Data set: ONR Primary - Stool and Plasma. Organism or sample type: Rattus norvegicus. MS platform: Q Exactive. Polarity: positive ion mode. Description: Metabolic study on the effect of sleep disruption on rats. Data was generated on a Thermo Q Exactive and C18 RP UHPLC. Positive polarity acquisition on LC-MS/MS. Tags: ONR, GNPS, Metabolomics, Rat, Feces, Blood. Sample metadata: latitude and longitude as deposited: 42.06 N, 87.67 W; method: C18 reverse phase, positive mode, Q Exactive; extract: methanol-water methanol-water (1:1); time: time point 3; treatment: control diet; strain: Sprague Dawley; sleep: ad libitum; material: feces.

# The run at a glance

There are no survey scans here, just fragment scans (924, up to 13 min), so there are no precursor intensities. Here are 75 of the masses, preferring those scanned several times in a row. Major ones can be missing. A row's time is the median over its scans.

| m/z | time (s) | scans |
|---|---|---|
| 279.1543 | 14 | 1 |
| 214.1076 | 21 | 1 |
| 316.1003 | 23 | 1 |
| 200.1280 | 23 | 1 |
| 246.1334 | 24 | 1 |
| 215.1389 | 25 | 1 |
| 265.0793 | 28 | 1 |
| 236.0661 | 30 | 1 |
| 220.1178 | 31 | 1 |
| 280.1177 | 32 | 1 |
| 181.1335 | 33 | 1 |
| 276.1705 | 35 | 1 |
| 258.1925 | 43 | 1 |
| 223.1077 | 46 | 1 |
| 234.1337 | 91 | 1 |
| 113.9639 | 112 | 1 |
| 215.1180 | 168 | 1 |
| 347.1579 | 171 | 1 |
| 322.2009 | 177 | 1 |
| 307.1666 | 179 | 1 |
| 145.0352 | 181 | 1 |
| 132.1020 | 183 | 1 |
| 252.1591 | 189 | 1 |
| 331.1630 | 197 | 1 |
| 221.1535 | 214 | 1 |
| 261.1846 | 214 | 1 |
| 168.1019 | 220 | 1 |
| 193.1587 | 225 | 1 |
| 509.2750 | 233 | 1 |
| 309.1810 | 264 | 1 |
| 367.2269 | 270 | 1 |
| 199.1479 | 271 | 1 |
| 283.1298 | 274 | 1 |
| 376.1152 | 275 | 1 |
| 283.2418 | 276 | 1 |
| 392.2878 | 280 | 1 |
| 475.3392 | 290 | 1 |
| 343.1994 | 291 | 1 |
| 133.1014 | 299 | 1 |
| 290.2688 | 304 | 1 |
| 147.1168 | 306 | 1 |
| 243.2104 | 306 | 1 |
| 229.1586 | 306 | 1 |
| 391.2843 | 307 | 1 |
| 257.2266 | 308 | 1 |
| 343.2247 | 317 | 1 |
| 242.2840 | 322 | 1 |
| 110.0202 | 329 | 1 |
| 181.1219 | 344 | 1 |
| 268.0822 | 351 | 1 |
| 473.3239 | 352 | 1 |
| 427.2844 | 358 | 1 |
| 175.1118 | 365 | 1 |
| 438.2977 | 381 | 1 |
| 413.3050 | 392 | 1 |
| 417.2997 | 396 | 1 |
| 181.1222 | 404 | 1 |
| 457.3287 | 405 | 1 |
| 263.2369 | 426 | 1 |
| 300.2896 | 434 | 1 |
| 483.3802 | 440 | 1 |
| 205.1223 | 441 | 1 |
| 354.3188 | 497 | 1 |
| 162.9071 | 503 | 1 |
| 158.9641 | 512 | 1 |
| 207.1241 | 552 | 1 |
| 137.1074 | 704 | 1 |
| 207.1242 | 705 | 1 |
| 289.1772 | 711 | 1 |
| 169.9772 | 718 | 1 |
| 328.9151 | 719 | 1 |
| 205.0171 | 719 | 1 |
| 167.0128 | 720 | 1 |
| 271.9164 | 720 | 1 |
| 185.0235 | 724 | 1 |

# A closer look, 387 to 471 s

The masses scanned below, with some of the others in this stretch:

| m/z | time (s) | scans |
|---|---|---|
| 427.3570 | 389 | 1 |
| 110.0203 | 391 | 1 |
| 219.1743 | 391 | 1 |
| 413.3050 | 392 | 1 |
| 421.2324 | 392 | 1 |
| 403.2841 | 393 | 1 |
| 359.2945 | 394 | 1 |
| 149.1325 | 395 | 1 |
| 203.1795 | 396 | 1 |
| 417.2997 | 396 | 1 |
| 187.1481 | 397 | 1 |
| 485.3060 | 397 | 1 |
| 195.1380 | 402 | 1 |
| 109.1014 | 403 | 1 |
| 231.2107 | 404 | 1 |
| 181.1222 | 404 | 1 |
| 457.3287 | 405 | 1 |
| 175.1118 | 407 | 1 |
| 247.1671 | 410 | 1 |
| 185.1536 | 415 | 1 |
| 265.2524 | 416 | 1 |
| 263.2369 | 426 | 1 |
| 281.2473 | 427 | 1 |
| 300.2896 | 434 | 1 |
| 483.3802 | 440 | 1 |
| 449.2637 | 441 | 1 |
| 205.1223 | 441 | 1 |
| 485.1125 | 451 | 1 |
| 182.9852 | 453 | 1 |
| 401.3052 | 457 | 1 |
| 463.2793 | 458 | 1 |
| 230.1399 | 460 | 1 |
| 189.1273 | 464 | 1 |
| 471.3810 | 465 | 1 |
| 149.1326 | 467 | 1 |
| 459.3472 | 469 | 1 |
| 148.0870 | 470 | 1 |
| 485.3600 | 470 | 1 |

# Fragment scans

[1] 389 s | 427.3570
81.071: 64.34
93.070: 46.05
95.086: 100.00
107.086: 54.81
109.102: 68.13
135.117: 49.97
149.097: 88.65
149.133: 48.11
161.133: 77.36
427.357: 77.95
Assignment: The ion is C29H47O2+. Class: Steroids and steroid derivatives.
Assigned peaks: 427.357 = C29H47O2+ precursor; 161.133 = C12H17+; 149.133 = C11H17+; 149.097 = C10H13O+; 135.117 = C10H15+; 109.102 = C8H13+; 107.086 = C8H11+; 95.086 = C7H11+; 93.070 = C7H9+; 81.071 = C6H9+

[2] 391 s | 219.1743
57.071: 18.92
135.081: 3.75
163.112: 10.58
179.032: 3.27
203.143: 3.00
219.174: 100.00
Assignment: Likely formula C15H22O ([M+H]+, ion C15H23O+).
Assigned peaks: 219.174 = C15H23O+ precursor; 203.143 = C14H19O+ (CH4 lost); 163.112 = C11H15O+ (C4H8 lost); 135.081 = C9H11O+ (C6H12 lost); 57.071 = C4H9+
Chance of each structure for C15H22O [M+H]+: 3,5-Di-tert-butylbenzaldehyde, CC(C)(C)c1cc(C=O)cc(C(C)(C)C)c1, p=0.13; not listed, p=0.87

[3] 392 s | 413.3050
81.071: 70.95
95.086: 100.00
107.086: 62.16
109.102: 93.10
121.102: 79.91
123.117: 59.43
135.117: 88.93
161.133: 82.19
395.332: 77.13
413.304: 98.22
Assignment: The ion is C27H41O3+.
Assigned peaks: 413.304 = C27H41O3+ precursor; 161.133 = C12H17+; 135.117 = C10H15+; 123.117 = C9H15+; 121.102 = C9H13+; 109.102 = C8H13+; 107.086 = C8H11+; 95.086 = C7H11+; 81.071 = C6H9+

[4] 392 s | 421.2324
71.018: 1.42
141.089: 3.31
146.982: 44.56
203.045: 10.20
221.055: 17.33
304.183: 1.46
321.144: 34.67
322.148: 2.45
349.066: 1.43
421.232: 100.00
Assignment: Likely formula C18H39O7P ([M+Na]+, ion C18H39NaO7P+). Class: Organic phosphoric acids and derivatives.
Assigned peaks: 421.232 = C18H39NaO7P+ precursor; 321.144 = C12H27NaO6P+; 221.055 = C6H15NaO5P+; 203.045 = C6H13NaO4P+; 146.982 = C2H5NaO4P+; 141.089 = C6H14NaO2+
Chance of each structure for C18H39O7P [M+Na]+: Tri(butoxyethyl)phosphate, CCCCOCCOP(=O)(OCCOCCCC)OCCOCCCC, p=0.17; not listed, p=0.83

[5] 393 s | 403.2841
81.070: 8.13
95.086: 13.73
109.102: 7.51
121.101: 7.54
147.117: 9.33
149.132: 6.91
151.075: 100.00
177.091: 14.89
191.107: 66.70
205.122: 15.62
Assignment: The ion is C25H39O4+.
Assigned peaks: 205.122 = C13H17O2+; 191.107 = C12H15O2+; 177.091 = C11H13O2+; 151.075 = C9H11O2+; 149.132 = C11H17+; 147.117 = C11H15+; 121.101 = C9H13+; 109.102 = C8H13+; 95.086 = C7H11+; 81.070 = C6H9+

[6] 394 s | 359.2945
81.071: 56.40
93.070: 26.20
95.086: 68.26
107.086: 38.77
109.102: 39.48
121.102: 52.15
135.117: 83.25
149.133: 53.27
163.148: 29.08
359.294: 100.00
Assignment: [M+H-H2O]+, C24H40O3, CC(CCC(=O)O)C1CCC2C3CCC4CC(O)CCC4(C)C3CCC12C, Lithocholic acid [level 2] Stereochemistry is not determined. Class: Lipids and lipid-like molecules > Steroids and steroid derivatives.
Assigned peaks: 359.294 = C24H39O2+ precursor; 163.148 = C12H19+; 149.133 = C11H17+; 135.117 = C10H15+; 121.102 = C9H13+; 109.102 = C8H13+; 107.086 = C8H11+; 95.086 = C7H11+; 93.070 = C7H9+; 81.071 = C6H9+

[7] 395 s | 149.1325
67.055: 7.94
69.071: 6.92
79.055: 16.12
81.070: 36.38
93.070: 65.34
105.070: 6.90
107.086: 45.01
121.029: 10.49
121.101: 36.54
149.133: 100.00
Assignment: The ion is C11H17+.
Assigned peaks: 149.133 = C11H17+ precursor; 121.101 = C9H13+ (C2H4 lost); 107.086 = C8H11+ (C3H6 lost); 105.070 = C8H9+ (C3H8 lost); 93.070 = C7H9+ (C4H8 lost); 81.070 = C6H9+ (C5H8 lost); 79.055 = C6H7+ (C5H10 lost); 69.071 = C5H9+ (C6H8 lost); 67.055 = C5H7+ (C6H10 lost)

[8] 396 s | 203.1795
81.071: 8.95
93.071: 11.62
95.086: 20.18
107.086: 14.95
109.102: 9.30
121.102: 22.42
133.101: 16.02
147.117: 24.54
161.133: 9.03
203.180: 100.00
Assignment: The ion is C15H23+.
Assigned peaks: 203.180 = C15H23+ precursor; 161.133 = C12H17+ (C3H6 lost); 147.117 = C11H15+ (C4H8 lost); 133.101 = C10H13+ (C5H10 lost); 121.102 = C9H13+ (C6H10 lost); 109.102 = C8H13+ (C7H10 lost); 107.086 = C8H11+ (C7H12 lost); 95.086 = C7H11+; 93.071 = C7H9+; 81.071 = C6H9+

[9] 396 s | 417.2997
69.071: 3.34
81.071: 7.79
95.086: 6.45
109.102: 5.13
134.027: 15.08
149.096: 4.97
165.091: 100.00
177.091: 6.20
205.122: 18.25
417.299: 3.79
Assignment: The ion is C26H41O4+. Class: Prenol lipids.
Assigned peaks: 417.299 = C26H41O4+ precursor; 205.122 = C13H17O2+; 177.091 = C11H13O2+; 165.091 = C10H13O2+; 149.096 = C10H13O+; 109.102 = C8H13+; 95.086 = C7H11+; 81.071 = C6H9+

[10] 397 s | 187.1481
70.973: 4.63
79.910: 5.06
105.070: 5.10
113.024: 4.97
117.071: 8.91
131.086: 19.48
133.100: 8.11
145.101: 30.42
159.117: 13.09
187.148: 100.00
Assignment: The ion is C14H19+.
Assigned peaks: 187.148 = C14H19+ precursor; 159.117 = C12H15+ (C2H4 lost); 145.101 = C11H13+ (C3H6 lost); 131.086 = C10H11+ (C4H8 lost); 117.071 = C9H9+ (C5H10 lost); 105.070 = C8H9+ (C6H10 lost)

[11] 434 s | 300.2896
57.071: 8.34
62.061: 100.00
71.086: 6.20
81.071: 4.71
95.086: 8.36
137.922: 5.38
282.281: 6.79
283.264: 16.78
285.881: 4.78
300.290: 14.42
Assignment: Level 2: Palmitoylethanolamide | C18H37NO2 | [M+H]+ | CCCCCCCCCCCCCCCC(=O)NCCO Chain isomers are possible. Class: Carboximidic acids and derivatives.
Assigned peaks: 300.290 = C18H38NO2+ precursor; 283.264 = C18H35O2+ (NH3 lost); 95.086 = C7H11+; 81.071 = C6H9+; 71.086 = C5H11+; 62.061 = C2H8NO+; 57.071 = C4H9+

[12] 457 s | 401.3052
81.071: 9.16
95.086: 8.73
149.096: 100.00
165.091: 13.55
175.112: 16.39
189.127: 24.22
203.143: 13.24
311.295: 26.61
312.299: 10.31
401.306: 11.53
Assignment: Best ion formula, uncertain: C26H41O3+.
Assigned peaks: 401.306 = C26H41O3+ precursor; 203.143 = C14H19O+; 189.127 = C13H17O+; 175.112 = C12H15O+; 165.091 = C10H13O2+; 149.096 = C10H13O+; 95.086 = C7H11+; 81.071 = C6H9+

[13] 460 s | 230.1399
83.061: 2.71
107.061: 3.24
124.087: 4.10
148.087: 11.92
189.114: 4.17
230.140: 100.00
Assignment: The ion is C12H16N5+.
Assigned peaks: 230.140 = C12H16N5+ precursor; 189.114 = C10H13N4+ (C2H3N lost); 148.087 = C8H10N3+ (C4H6N2 lost); 124.087 = C6H10N3+; 107.061 = C6H7N2+; 83.061 = C4H7N2+

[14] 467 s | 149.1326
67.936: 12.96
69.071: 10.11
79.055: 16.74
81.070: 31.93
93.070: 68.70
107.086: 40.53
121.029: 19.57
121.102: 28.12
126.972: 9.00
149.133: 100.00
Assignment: The ion is C11H17+.
Assigned peaks: 149.133 = C11H17+ precursor; 121.102 = C9H13+ (C2H4 lost); 107.086 = C8H11+ (C3H6 lost); 93.070 = C7H9+ (C4H8 lost); 81.070 = C6H9+ (C5H8 lost); 79.055 = C6H7+ (C5H10 lost); 69.071 = C5H9+ (C6H8 lost)

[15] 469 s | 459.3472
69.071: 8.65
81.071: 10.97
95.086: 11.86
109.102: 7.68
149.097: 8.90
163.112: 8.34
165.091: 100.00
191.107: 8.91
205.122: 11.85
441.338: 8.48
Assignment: The ion is C29H47O4+. Class: Prenol lipids.
Assigned peaks: 441.338 = C29H45O3+ (H2O lost); 205.122 = C13H17O2+; 191.107 = C12H15O2+; 165.091 = C10H13O2+; 163.112 = C11H15O+; 149.097 = C10H13O+; 109.102 = C8H13+; 95.086 = C7H11+; 81.071 = C6H9+; 69.071 = C5H9+

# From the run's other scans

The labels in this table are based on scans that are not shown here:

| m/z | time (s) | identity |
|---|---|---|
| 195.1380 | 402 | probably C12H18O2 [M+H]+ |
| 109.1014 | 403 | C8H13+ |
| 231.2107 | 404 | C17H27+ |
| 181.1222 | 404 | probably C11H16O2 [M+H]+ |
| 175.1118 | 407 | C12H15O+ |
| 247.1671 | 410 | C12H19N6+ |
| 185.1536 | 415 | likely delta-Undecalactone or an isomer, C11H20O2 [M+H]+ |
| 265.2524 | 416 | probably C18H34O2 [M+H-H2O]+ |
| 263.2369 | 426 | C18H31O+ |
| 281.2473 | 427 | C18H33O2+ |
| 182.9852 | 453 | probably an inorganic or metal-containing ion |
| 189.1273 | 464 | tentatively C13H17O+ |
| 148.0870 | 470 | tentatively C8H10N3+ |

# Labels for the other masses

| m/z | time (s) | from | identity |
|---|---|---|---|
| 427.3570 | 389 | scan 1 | C29H47O2+ |
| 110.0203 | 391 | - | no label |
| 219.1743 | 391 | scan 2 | probably C15H22O [M+H]+ |
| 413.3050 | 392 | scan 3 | C27H41O3+ |
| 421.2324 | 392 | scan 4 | probably C18H39O7P [M+Na]+ |
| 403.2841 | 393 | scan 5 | C25H39O4+ |
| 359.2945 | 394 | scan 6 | putatively Lithocholic acid, C24H40O3 [M+H-H2O]+ |
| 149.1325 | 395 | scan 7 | C11H17+ |
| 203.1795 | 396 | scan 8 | C15H23+ |
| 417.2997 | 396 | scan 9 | C26H41O4+ |
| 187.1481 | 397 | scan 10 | C14H19+ |
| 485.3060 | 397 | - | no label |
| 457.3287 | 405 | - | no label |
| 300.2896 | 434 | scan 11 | putatively Palmitoylethanolamide or an isomer, C18H37NO2 [M+H]+ |
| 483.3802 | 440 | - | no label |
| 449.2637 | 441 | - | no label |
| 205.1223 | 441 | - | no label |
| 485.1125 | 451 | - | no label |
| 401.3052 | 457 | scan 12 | tentatively C26H41O3+ |
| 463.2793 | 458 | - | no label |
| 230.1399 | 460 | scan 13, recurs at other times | C12H16N5+ (perhaps background, or a peak's tail) |
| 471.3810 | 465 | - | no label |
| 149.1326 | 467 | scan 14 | C11H17+ |
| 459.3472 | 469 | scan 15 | C29H47O4+ |
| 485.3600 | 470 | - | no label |